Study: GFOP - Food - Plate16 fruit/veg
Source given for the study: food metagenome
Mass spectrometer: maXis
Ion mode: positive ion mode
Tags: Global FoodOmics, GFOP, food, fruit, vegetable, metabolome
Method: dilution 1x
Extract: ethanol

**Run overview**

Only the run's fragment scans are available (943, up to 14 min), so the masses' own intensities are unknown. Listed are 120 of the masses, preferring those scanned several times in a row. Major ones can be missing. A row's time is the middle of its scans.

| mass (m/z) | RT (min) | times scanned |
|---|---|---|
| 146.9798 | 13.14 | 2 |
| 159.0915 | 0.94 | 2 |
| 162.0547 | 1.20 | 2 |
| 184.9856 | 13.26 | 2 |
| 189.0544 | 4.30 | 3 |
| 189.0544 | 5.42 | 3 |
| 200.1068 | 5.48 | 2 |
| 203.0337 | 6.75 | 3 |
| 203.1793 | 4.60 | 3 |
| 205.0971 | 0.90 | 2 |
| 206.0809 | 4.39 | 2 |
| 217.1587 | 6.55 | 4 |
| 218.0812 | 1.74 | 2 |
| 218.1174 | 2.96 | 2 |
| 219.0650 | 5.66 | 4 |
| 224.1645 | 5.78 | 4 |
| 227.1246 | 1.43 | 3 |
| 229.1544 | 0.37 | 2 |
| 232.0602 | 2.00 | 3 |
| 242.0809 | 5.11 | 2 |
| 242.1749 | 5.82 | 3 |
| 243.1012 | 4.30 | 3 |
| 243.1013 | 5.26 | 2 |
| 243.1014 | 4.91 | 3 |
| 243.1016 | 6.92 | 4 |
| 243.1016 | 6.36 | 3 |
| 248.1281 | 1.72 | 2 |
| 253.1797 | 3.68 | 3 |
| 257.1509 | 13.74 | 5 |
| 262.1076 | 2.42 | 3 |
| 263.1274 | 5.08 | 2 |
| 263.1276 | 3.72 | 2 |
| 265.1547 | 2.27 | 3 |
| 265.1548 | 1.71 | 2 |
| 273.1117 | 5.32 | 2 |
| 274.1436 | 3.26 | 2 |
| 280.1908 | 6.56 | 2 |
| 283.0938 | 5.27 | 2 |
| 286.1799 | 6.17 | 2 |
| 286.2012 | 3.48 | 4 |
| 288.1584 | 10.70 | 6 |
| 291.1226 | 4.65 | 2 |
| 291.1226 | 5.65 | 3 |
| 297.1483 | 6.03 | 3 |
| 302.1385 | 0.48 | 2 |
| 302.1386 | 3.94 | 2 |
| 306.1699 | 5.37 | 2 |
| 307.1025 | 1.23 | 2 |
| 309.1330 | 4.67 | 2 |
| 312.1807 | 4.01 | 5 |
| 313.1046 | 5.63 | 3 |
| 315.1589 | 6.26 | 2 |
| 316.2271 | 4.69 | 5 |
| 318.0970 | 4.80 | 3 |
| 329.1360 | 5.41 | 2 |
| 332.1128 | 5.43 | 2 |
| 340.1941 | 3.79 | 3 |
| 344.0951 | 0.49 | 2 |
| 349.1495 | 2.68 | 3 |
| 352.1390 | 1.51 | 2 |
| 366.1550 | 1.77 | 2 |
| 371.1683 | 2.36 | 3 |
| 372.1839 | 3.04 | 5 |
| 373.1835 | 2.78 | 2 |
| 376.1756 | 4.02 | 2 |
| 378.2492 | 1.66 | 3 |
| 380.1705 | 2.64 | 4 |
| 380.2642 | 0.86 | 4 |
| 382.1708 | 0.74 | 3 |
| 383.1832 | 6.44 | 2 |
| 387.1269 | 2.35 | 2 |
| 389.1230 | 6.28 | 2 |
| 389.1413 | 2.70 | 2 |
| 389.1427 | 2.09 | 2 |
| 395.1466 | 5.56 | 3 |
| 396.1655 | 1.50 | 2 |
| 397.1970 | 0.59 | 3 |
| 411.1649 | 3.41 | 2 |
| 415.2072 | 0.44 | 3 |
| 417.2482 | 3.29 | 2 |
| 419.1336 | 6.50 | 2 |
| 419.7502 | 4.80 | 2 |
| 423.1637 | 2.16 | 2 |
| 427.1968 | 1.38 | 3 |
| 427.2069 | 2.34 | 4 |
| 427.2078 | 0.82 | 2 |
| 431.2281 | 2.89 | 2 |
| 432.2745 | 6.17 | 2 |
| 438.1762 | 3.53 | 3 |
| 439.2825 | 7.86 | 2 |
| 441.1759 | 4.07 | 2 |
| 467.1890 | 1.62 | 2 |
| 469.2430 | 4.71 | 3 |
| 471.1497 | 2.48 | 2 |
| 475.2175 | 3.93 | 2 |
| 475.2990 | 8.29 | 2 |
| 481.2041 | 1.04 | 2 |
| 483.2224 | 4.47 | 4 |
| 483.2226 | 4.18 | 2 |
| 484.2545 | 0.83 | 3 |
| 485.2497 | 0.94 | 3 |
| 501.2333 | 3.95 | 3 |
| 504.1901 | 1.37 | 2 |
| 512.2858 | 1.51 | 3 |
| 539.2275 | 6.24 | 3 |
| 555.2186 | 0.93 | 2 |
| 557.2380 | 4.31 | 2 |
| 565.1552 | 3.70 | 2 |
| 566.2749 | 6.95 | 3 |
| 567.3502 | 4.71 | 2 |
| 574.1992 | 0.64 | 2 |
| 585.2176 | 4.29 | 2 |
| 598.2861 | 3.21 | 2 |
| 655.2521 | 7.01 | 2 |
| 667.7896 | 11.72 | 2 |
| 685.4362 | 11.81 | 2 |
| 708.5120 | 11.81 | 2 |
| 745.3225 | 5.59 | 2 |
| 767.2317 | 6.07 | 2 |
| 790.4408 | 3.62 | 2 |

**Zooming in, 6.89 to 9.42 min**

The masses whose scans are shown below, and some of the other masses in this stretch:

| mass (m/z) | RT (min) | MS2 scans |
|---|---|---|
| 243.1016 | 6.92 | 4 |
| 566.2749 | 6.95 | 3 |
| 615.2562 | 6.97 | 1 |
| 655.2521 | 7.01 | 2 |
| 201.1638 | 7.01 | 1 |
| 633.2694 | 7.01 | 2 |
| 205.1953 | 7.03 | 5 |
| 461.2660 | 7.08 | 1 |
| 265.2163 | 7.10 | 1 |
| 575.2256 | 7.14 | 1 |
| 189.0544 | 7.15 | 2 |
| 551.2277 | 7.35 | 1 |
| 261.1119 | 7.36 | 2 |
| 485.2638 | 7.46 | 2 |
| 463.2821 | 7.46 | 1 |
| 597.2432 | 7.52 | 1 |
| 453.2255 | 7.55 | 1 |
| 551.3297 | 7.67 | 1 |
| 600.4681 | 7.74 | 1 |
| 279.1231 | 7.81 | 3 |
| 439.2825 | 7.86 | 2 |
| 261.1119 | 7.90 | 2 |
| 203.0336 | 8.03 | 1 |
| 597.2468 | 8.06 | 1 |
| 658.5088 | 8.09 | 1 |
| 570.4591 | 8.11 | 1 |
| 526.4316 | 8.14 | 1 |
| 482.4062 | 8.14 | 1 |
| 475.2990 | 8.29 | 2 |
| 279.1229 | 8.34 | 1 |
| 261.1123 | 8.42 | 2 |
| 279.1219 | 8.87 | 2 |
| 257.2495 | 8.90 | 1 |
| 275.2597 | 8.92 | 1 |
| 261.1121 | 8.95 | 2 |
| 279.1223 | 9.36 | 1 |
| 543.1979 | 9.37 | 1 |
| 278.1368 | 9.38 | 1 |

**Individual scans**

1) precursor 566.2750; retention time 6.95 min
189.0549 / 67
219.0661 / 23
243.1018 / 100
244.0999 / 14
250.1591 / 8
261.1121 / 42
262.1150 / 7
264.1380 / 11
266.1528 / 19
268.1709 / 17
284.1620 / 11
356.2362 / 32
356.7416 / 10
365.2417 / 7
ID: Formula candidates: C27H45NNaO8S+ 0.16.

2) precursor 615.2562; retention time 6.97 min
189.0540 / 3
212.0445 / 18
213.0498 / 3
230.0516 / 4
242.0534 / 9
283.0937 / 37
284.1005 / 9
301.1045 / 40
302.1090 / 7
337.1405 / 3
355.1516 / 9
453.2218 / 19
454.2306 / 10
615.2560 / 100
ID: C34H40NaO9+; most likely C34H40O9 as [M+Na]+. No structure assigned. Confidence 0.97.
Fragment ions: 615.2560: C34H40NaO9+ precursor | 454.2306: C25H35NaO6+• | 355.1516: C19H24NaO5+ | 337.1405: C19H22NaO4+ | 301.1045: C15H18NaO5+ | 284.1005: C15H17NaO4+• | 283.0937: C15H16NaO4+ | 212.0445: C11H9NaO3+• | 189.0540: C11H9O3+

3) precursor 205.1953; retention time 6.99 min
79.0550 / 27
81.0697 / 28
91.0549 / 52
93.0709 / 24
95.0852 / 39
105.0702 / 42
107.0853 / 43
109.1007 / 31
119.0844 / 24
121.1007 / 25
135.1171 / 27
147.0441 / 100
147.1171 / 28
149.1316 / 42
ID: Ion formula probably C15H25+. Confidence 0.51.
Fragment ions: 149.1316: C11H17+ (loss of C4H8) | 147.1171: C11H15+ (loss of C4H10) | 135.1171: C10H15+ (loss of C5H10) | 121.1007: C9H13+ (loss of C6H12) | 119.0844: C9H11+ (loss of C6H14) | 109.1007: C8H13+ (loss of C7H12) | 107.0853: C8H11+ (loss of C7H14) | 105.0702: C8H9+ | 95.0852: C7H11+ | 91.0549: C7H7+ | 81.0697: C6H9+ | 79.0550: C6H7+

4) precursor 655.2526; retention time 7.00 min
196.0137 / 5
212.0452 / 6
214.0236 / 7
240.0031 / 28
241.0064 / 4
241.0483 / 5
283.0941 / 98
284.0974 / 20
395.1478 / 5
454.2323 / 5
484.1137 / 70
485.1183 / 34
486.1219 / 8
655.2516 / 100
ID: C36H40NaO10+; most likely C36H40O10 as [M+Na]+. No structure assigned. Confidence 0.80.
Structure candidates for C36H40O10 [M+Na]+, most likely first: COc1ccc2ccc(=O)oc2c1CC1OC2(C=Cc3c(cc4occc4c3OCC=C(C)CCC(O)C(C)(C)O)O2)OC1(C)C (in silico), p=15% | something else, p=85%
Fragment ions: 655.2516: C36H40NaO10+ precursor | 484.1137: C26H21NaO8+• | 395.1478: C23H23O6+ | 283.0941: C15H16NaO4+ | 241.0483: C14H9O4+

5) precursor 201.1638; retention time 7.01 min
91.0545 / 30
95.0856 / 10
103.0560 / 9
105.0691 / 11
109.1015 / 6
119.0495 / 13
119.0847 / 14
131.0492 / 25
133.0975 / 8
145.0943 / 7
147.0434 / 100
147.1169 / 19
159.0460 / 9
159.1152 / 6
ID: The ion is C15H21+. A better scan would help confirm this. Much of the strong signal is not assigned to this ion.

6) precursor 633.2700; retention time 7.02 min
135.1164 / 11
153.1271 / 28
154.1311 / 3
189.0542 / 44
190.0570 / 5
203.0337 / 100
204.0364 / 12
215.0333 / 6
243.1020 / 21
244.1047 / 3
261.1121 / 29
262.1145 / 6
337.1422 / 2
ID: Comes out with scan 4, and the two masses fit one molecule, C36H40O10, as [M+Na]+ there and [M+H]+ here. The ion is then C36H41O10+.
Structure candidates for C36H40O10 [M+H]+, most likely first: COc1ccc2ccc(=O)oc2c1CC(O)C(C)(C)OC(CCC(C)=CCOc1c2ccoc2cc2oc(=O)ccc12)C(C)(C)O (in silico), p=13% | something else, p=87%
Fragment ions: 261.1121: C15H17O4+ | 243.1020: C15H15O3+ | 215.0333: C12H7O4+ | 203.0337: C11H7O4+ | 189.0542: C11H9O3+ | 153.1271: C10H17O+ | 135.1164: C10H15+

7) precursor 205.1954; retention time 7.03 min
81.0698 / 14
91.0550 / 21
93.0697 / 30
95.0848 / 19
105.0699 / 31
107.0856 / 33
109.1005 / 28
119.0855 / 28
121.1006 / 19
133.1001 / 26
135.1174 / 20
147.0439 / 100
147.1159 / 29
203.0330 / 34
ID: Ion formula probably C15H25+. Confidence 0.51.
Fragment ions: 147.1159: C11H15+ (loss of C4H10) | 135.1174: C10H15+ (loss of C5H10) | 133.1001: C10H13+ (loss of C5H12) | 121.1006: C9H13+ (loss of C6H12) | 119.0855: C9H11+ (loss of C6H14) | 109.1005: C8H13+ (loss of C7H12) | 107.0856: C8H11+ (loss of C7H14) | 105.0699: C8H9+ | 95.0848: C7H11+ | 93.0697: C7H9+ | 91.0550: C7H7+ | 81.0698: C6H9+

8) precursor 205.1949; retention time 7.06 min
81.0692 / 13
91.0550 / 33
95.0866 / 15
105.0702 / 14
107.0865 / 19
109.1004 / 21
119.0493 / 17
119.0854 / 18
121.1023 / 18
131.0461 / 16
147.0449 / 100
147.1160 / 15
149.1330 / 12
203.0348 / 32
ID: Ion formula probably C15H25+.

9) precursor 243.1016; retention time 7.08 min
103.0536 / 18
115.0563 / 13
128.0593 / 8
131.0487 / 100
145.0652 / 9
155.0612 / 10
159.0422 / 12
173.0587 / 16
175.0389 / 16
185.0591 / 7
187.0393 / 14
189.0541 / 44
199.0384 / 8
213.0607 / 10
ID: The ion is C15H15O3+. Confidence 1.00. Likely class: Coumarins and derivatives.
Fragment ions: 199.0384: C12H7O3+ (loss of C3H8) | 189.0541: C11H9O3+ (loss of C4H6) | 187.0393: C11H7O3+ (loss of C4H8) | 185.0591: C12H9O2+ (loss of C3H6O) | 175.0389: C10H7O3+ (loss of C5H8) | 173.0587: C11H9O2+ (loss of C4H6O) | 145.0652: C10H9O+ (loss of C5H6O2) | 131.0487: C9H7O+ | 103.0536: C8H7+

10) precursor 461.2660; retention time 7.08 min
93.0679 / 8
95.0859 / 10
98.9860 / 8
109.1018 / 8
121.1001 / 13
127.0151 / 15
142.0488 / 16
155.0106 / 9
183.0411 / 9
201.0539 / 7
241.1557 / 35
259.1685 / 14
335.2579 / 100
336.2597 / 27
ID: C23H42O7P+; most likely C23H41O7P as [M+H]+. No structure assigned. Confidence 0.96. Likely class: Glycerophospholipids.
Structure candidates for C23H41O7P [M+H]+, most likely first: CCC=CCC=CCC=CCCCCCCCC(=O)OCC(O)COP(=O)(O)OCC, p=44% | CCC=CCC=CCC=CCCCCCCCC(=O)OC(CO)COP(=O)(O)OCC (in silico), p=4% | something else, p=52%
Fragment ions: 335.2579: C21H35O3+ | 241.1557: C10H26O4P+ | 201.0539: C12H9O3+ | 183.0411: C5H12O5P+ | 155.0106: C3H8O5P+ | 127.0151: C2H8O4P+ | 121.1001: C9H13+ | 109.1018: C8H13+ | 95.0859: C7H11+

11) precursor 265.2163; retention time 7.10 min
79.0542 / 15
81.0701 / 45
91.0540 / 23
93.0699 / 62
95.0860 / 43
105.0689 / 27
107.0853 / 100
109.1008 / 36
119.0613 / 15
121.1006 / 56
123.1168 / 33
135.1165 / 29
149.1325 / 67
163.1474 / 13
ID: The ion is C17H29O2+. Confidence 1.00.
Fragment ions: 163.1474: C12H19+ | 149.1325: C11H17+ | 135.1165: C10H15+ | 123.1168: C9H15+ | 121.1006: C9H13+ | 109.1008: C8H13+ | 107.0853: C8H11+ | 105.0689: C8H9+ | 95.0860: C7H11+ | 93.0699: C7H9+ | 91.0540: C7H7+ | 81.0701: C6H9+ | 79.0542: C6H7+

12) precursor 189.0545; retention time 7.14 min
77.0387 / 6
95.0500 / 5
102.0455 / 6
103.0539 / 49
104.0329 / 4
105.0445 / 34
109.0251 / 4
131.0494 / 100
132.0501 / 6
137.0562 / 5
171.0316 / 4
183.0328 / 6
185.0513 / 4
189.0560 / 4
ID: The ion is C11H9O3+. May be an in-source fragment. Confidence 0.93.
Fragment ions: 189.0560: C11H9O3+ precursor | 131.0494: C9H7O+ (loss of C2H2O2) | 103.0539: C8H7+ (loss of C3H2O3) | 77.0387: C6H5+

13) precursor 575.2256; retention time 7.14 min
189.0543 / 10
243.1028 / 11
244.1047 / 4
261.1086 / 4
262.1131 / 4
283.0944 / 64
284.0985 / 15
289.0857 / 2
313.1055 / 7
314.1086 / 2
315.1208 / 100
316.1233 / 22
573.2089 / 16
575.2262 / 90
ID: Ion formula probably C31H36NaO9+. Confidence 0.72.
Fragment ions: 575.2262: C31H36NaO9+ precursor | 315.1208: C16H20NaO5+ | 313.1055: C18H17O5+ | 283.0944: C15H16NaO4+ | 189.0543: C11H9O3+

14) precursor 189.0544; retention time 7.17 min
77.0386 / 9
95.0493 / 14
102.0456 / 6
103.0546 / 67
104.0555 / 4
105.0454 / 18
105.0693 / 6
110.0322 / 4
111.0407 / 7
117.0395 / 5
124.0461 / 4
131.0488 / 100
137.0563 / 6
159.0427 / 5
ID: The ion is C11H9O3+. Confidence 0.99.
Structure candidates for C11H10O4 [M+H-H2O]+, most likely first: 8-(hydroxymethyl)-7-methoxy-2H-chromen-2-one, COc1ccc2ccc(=O)oc2c1CO, p=11% | something else, p=89%
Fragment ions: 131.0488: C9H7O+ (loss of C2H2O2) | 105.0693: C8H9+ (loss of C3O3) | 103.0546: C8H7+ (loss of C3H2O3) | 77.0386: C6H5+

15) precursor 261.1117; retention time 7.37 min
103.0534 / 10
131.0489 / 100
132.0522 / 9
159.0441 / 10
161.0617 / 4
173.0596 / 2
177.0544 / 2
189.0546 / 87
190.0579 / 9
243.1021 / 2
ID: C15H17O4+; most likely C15H16O4 as [M+H]+. No structure assigned. Confidence 0.74. Likely class: Coumarins and derivatives.
Structure candidates, most likely first: Meranzin, COc1ccc2ccc(=O)oc2c1CC(O)C(C)(C)O as [M+H-H2O]+, p=13% | Isomeranzin, COc1ccc2ccc(=O)oc2c1CC(=O)C(C)C as [M+H]+, p=9% | Meranzin, COc1ccc2ccc(=O)oc2c1CC1OC1(C)C as [M+H]+, p=8% | something else, p=70%
Fragment ions: 189.0546: C11H9O3+ (loss of C4H8O) | 159.0441: C10H7O2+ | 131.0489: C9H7O+ | 103.0534: C8H7+

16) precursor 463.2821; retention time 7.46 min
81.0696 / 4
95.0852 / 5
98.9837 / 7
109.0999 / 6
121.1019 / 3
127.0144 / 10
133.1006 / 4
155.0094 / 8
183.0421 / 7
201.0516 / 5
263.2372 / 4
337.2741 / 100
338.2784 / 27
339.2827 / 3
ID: [M+H]+ of C23H43O7P; a weak lead is CCCCCC=CCC=CCCCCCCCC(=O)OCC(O)COP(=O)(O)OCC or something close to it. Confidence 0.53. Likely class: Glycerophospholipids.
Structure candidates for C23H43O7P [M+H]+, most likely first: CCCCCC=CCC=CCCCCCCCC(=O)OCC(O)COP(=O)(O)OCC, p=41% | CCCCCC=CCC=CCCCCCCCC(=O)OC(CO)COP(=O)(O)OCC (in silico), p=5% | something else, p=54%
Fragment ions: 337.2741: C21H37O3+ | 263.2372: C18H31O+ | 201.0516: C5H14O6P+ | 183.0421: C5H12O5P+ | 155.0094: C3H8O5P+ | 127.0144: C2H8O4P+ | 98.9837: H4O4P+ | 95.0852: C7H11+ | 81.0696: C6H9+

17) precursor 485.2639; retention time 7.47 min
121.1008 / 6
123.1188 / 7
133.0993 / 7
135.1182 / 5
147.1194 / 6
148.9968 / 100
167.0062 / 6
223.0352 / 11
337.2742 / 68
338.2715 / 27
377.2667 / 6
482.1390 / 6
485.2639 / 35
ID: Comes out with scan 16, and together they fit one molecule, C23H43O7P, as [M+H]+ there and [M+Na]+ here. [M+Na]+ of C23H43O7P; a weak lead is CCCCCC=CCC=CCCCCCCCC(=O)OCC(O)COP(=O)(O)OCC or something close to it. Confidence 0.52. Likely class: Glycerophospholipids.
Structure candidates for C23H43O7P [M+Na]+, most likely first: CCCCCC=CCC=CCCCCCCCC(=O)OCC(O)COP(=O)(O)OCC, p=35% | CCCCCC=CCC=CCCCCCCCC(=O)OCC(O)COP(=O)(OC)OC (in silico), p=7% | something else, p=58%
Fragment ions: 485.2639: C23H43NaO7P+ precursor | 337.2742: C21H37O3+ | 148.9968: C2H7NaO4P+ | 121.1008: C9H13+

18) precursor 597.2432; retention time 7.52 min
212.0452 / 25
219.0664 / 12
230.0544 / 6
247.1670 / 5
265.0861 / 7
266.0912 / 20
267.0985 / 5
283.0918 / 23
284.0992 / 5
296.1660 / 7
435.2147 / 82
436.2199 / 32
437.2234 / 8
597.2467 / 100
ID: C34H38NaO8+; most likely C34H38O8 as [M+Na]+. No structure assigned. Confidence 0.96. Likely class: Coumarins and derivatives.
Fragment ions: 597.2467: C34H38NaO8+ precursor | 267.0985: C15H16NaO3+ | 266.0912: C15H15NaO3+• | 265.0861: C17H13O3+ | 247.1670: C14H24NaO2+

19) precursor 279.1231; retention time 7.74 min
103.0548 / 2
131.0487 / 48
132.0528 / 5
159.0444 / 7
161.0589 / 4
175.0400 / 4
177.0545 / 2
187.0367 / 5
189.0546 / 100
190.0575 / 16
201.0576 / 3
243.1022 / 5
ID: Level 2: Meranzin | C15H18O5 | [M+H]+ | COc1ccc2ccc(=O)oc2c1CC(O)C(C)(C)O. Compound class: Phenylpropanoids and polyketides / Coumarins and derivatives.
Fragment ions: 189.0546: C11H9O3+ from *Cc1c(OC)ccc2ccc(=O)oc12 | 177.0545: C10H9O3+ from *c1c(OC)ccc2ccc(=O)oc12 | 161.0589: C10H9O2+ | 159.0444: C10H7O2+ | 131.0487: C9H7O+

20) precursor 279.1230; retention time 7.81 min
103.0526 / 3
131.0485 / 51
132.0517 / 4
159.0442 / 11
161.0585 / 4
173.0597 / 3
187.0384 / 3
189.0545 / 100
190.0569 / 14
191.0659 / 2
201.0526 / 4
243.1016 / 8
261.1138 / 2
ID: Neutral formula C15H18O5 ([M+H]+); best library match Meranzin, SMILES COc1ccc2ccc(=O)oc2c1CC(O)C(C)(C)O. Compound class: Coumarins and derivatives.
Fragment ions: 243.1016: C15H15O3+ (loss of 2 H2O) | 189.0545: C11H9O3+ from *Cc1c(OC)ccc2ccc(=O)oc12 | 173.0597: C11H9O2+ | 161.0585: C10H9O2+ | 159.0442: C10H7O2+ | 131.0485: C9H7O+

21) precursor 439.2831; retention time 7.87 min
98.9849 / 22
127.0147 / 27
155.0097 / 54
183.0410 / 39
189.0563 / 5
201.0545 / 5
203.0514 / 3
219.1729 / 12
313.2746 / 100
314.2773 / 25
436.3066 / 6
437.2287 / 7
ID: The ion is C21H44O7P+. Confidence 1.00. Likely class: Glycerophospholipids.
Fragment ions: 183.0410: C5H12O5P+ | 155.0097: C3H8O5P+ | 127.0147: C2H8O4P+ | 98.9849: H4O4P+

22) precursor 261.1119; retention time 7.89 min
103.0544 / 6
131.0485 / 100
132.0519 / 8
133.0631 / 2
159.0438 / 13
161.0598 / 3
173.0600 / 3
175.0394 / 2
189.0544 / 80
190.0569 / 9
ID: The ion is C15H17O4+. Confidence 1.00. Likely class: Coumarins and derivatives.
Fragment ions: 189.0544: C11H9O3+ (loss of C4H8O) | 159.0438: C10H7O2+ | 131.0485: C9H7O+ | 103.0544: C8H7+

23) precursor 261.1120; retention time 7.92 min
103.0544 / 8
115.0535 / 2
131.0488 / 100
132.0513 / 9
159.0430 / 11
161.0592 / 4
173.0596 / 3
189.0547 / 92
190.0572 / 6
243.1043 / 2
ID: The ion is C15H17O4+. Confidence 1.00. Likely class: Coumarins and derivatives.
Fragment ions: 189.0547: C11H9O3+ (loss of C4H8O) | 159.0430: C10H7O2+ | 131.0488: C9H7O+ | 103.0544: C8H7+

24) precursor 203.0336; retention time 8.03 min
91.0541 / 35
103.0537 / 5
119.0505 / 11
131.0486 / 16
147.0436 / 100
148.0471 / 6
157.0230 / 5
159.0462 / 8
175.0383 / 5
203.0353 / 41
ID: C11H7O4+; most likely C11H6O4 as [M+H]+. No structure assigned. Confidence 1.00. Likely class: Coumarins and derivatives.
Fragment ions: 203.0353: C11H7O4+ precursor | 175.0383: C10H7O3+ (loss of CO) | 147.0436: C9H7O2+ (loss of C2O2) | 131.0486: C9H7O+ (loss of C2O3) | 103.0537: C8H7+ (loss of C3O4)

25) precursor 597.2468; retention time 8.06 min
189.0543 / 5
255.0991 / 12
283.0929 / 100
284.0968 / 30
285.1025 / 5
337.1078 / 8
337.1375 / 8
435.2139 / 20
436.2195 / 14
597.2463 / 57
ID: C34H38NaO8+; most likely C34H38O8 as [M+Na]+. No structure assigned. Confidence 0.98. Likely class: Coumarins and derivatives.
Fragment ions: 597.2463: C34H38NaO8+ precursor | 435.2139: C25H32NaO5+ | 283.0929: C15H16NaO4+ | 255.0991: C14H16NaO3+ | 189.0543: C11H9O3+

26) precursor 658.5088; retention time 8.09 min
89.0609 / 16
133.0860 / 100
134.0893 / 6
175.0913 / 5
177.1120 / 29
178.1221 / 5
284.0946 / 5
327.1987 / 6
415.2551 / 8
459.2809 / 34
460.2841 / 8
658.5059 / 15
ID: C33H72NO11+; most likely C33H68O11 as [M+NH4]+. No structure assigned. Confidence 0.91. Likely class: Organooxygen compounds.
Structure candidates for C33H68O11 [M+NH4]+, most likely first: CCCCCCCCCCCC(C)OCCOCCOCCOCCOCCOCCOCCOCCOCCOCCO, p=13% | C13-Alcohol-10-ethoxylate, CCCCCCCCCCCCCOCCOCCOCCOCCOCCOCCOCCOCCOCCOCCO, p=11% | something else, p=76%
Fragment ions: 658.5059: C33H72NO11+ precursor | 459.2809: C20H43O11+ | 178.1221: C11H16NO+ | 177.1120: C8H17O4+ | 133.0860: C6H13O3+

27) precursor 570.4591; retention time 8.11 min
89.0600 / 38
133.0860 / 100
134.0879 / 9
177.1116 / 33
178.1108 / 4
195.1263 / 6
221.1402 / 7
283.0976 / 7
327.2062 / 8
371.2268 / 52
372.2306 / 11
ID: C29H64NO9+; most likely C29H60O9 as [M+NH4]+. No structure assigned. Confidence 0.94. Likely class: Organooxygen compounds.
Structure candidates for C29H60O9 [M+NH4]+, most likely first: CCCCCCCCCCCC(C)OCCOCCOCCOCCOCCOCCOCCOCCO, p=26% | CCCCCCCCCCCCCOCCOCCOCCOCCOCCOCCOCCOCCO, p=14% | CCCCCCCCCCC(CC)OCCOCCOCCOCCOCCOCCOCCOCCO (in silico), p=4% | CCCCCCC(CCCCCC)OCCOCCOCCOCCOCCOCCOCCOCCO (in silico), p=3% | something else, p=53%
Fragment ions: 371.2268: C16H35O9+ | 177.1116: C8H17O4+ | 133.0860: C6H13O3+ | 89.0600: C4H9O2+

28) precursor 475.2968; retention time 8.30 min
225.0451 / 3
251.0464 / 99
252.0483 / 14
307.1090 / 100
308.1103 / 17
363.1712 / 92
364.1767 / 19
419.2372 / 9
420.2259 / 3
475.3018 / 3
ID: C28H44O4P+; most likely C28H43O4P as [M+H]+. No structure assigned. Confidence 0.90. Likely class: Organic phosphoric acids and derivatives.
Fragment ions: 475.3018: C28H44O4P+ precursor | 363.1712: C20H28O4P+ | 307.1090: C16H20O4P+ | 251.0464: C12H12O4P+

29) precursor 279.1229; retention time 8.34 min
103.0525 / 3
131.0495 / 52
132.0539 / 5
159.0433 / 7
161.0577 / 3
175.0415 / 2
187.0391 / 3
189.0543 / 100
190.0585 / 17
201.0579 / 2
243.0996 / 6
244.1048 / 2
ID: Ion formula probably C15H19O5+. Another ion of the same compound would help confirm this. Confidence 0.62.
Fragment ions: 189.0543: C11H9O3+ (loss of C4H10O2) | 159.0433: C10H7O2+ | 131.0495: C9H7O+

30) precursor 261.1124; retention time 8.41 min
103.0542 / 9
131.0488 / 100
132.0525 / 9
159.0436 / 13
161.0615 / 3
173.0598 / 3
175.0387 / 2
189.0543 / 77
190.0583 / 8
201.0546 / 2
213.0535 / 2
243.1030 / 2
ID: C15H17O4+; most likely C15H16O4 as [M+H]+. No structure assigned. Confidence 0.74. Likely class: Coumarins and derivatives.
Structure candidates, most likely first: Meranzin, COc1ccc2ccc(=O)oc2c1CC(O)C(C)(C)O as [M+H-H2O]+, p=13% | Isomeranzin, COc1ccc2ccc(=O)oc2c1CC(=O)C(C)C as [M+H]+, p=9% | Meranzin, COc1ccc2ccc(=O)oc2c1CC1OC1(C)C as [M+H]+, p=8% | something else, p=70%
Fragment ions: 189.0543: C11H9O3+ (loss of C4H8O) | 159.0436: C10H7O2+ | 131.0488: C9H7O+ | 103.0542: C8H7+

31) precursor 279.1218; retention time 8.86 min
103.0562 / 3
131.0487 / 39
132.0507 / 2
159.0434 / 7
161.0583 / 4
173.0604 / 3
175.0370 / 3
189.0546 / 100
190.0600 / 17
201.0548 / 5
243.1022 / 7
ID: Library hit: Meranzin; C15H18O5; [M+H]+; COc1ccc2ccc(=O)oc2c1CC(O)C(C)(C)O. Belongs to Phenylpropanoids and polyketides / Coumarins and derivatives.
Fragment ions: 243.1022: C15H15O3+ (loss of 2 H2O) | 201.0548: C12H9O3+ | 189.0546: C11H9O3+ from *Cc1c(OC)ccc2ccc(=O)oc12 | 173.0604: C11H9O2+ | 159.0434: C10H7O2+ | 131.0487: C9H7O+

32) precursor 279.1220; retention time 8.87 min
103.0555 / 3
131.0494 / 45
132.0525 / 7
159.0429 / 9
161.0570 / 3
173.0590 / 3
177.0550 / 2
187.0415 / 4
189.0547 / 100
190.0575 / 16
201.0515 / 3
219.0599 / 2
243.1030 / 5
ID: Meranzin, C15H18O5, [M+H]+, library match (level 2). SMILES COc1ccc2ccc(=O)oc2c1CC(O)C(C)(C)O. Belongs to Coumarins and derivatives.
Fragment ions: 189.0547: C11H9O3+ from *Cc1c(OC)ccc2ccc(=O)oc12 | 177.0550: C10H9O3+ from *c1c(OC)ccc2ccc(=O)oc12 | 173.0590: C11H9O2+ | 159.0429: C10H7O2+ | 131.0494: C9H7O+

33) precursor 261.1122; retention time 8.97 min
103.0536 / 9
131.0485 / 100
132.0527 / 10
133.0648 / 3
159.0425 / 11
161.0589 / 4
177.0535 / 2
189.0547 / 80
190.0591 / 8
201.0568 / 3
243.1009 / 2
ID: C15H17O4+; most likely C15H16O4 as [M+H]+. No structure assigned. Confidence 0.74. Likely class: Coumarins and derivatives.
Structure candidates, most likely first: Meranzin, COc1ccc2ccc(=O)oc2c1CC(O)C(C)(C)O as [M+H-H2O]+, p=13% | Isomeranzin, COc1ccc2ccc(=O)oc2c1CC(=O)C(C)C as [M+H]+, p=9% | Meranzin, COc1ccc2ccc(=O)oc2c1CC1OC1(C)C as [M+H]+, p=8% | something else, p=70%
Fragment ions: 189.0547: C11H9O3+ (loss of C4H8O) | 161.0589: C10H9O2+ | 131.0485: C9H7O+ | 103.0536: C8H7+

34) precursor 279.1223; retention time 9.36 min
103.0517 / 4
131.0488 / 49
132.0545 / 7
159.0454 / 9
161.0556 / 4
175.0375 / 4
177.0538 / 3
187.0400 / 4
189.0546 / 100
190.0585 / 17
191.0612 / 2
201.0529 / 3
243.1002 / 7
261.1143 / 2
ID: Ion formula probably C15H19O5+. Another ion of the same compound would help confirm this. Confidence 0.56.
Fragment ions: 189.0546: C11H9O3+ (loss of C4H10O2) | 131.0488: C9H7O+

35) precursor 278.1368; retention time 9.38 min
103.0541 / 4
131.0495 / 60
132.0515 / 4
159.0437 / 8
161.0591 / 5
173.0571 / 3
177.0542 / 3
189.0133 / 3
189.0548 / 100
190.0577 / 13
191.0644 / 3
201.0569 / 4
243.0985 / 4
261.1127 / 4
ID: Ion formula probably C15H20NO4+. Confidence 0.71.
Fragment ions: 189.0548: C11H9O3+ (loss of C4H11NO) | 161.0591: C10H9O2+ | 159.0437: C10H7O2+ | 131.0495: C9H7O+ | 103.0541: C8H7+

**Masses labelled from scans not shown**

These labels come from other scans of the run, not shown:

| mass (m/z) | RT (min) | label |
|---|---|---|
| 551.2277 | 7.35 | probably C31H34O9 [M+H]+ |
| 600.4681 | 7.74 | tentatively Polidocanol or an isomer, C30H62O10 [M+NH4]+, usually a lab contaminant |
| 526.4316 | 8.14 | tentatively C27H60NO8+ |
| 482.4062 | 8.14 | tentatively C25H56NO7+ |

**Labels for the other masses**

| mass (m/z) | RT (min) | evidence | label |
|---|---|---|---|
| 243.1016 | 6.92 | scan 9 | C15H15O3+ |
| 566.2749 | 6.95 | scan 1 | unknown |
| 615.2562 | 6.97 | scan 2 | probably C34H40O9 [M+Na]+ |
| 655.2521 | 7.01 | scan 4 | probably C36H40O10 [M+Na]+ |
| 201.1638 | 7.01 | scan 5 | probably C15H21+ (the spectrum may be mixed) |
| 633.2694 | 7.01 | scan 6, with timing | probably [M+H]+ of the molecule that gives 655.2521 (C36H40O10) |
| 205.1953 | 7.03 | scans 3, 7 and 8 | tentatively C15H25+ |
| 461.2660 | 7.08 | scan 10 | probably C23H41O7P [M+H]+ |
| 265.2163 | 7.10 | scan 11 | C17H29O2+ |
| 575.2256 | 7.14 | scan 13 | tentatively C31H36NaO9+ |
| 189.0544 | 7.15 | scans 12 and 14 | probably C11H9O3+ |
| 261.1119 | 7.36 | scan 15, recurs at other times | probably C15H16O4 [M+H]+ (perhaps background, or a peak's tail) |
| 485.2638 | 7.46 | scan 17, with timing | probably [M+Na]+ of the molecule that gives 463.2821 (tentatively CCCCCC=CCC=CCCCCCCCC(=O)OCC(O)COP(=O)(O)OCC or an isomer) |
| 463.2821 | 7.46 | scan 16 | tentatively CCCCCC=CCC=CCCCCCCCC(=O)OCC(O)COP(=O)(O)OCC or an isomer, C23H43O7P [M+H]+ |
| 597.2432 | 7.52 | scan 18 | probably C34H38O8 [M+Na]+ |
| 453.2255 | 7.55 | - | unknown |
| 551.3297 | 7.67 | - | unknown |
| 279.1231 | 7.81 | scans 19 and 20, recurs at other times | putatively Meranzin, C15H18O5 [M+H]+ (perhaps background, or a peak's tail) |
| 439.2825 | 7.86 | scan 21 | C21H44O7P+ |
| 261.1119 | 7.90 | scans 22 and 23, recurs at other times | C15H17O4+ (perhaps background, or a peak's tail) |
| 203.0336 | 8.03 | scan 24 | probably C11H6O4 [M+H]+ |
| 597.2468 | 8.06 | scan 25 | probably C34H38O8 [M+Na]+ |
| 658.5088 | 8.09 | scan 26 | probably C33H68O11 [M+NH4]+ |
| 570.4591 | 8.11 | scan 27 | probably C29H60O9 [M+NH4]+ |
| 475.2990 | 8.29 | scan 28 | probably C28H43O4P [M+H]+ |
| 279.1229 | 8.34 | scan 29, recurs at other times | tentatively C15H19O5+ (perhaps background, or a peak's tail) |
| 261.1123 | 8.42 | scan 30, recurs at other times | probably C15H16O4 [M+H]+ (perhaps background, or a peak's tail) |
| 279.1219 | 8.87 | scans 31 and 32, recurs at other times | putatively Meranzin, C15H18O5 [M+H]+ (perhaps background, or a peak's tail) |
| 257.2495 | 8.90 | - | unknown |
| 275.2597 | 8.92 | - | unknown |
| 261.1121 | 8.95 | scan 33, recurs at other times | probably C15H16O4 [M+H]+ (perhaps background, or a peak's tail) |
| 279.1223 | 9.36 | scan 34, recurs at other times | tentatively C15H19O5+ (perhaps background, or a peak's tail) |
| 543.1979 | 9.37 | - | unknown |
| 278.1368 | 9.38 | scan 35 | tentatively C15H20NO4+ |

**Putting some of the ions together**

- At 7.01 min, 2 masses probably come from one molecule, C36H40O10: 655.2521 [M+Na]+ and 633.2694 [M+H]+.
- At 7.46 min, 2 masses probably come from one molecule, tentatively CCCCCC=CCC=CCCCCCCCC(=O)OCC(O)COP(=O)(O)OCC or an isomer (C23H43O7P): 463.2821 [M+H]+ and 485.2638 [M+Na]+.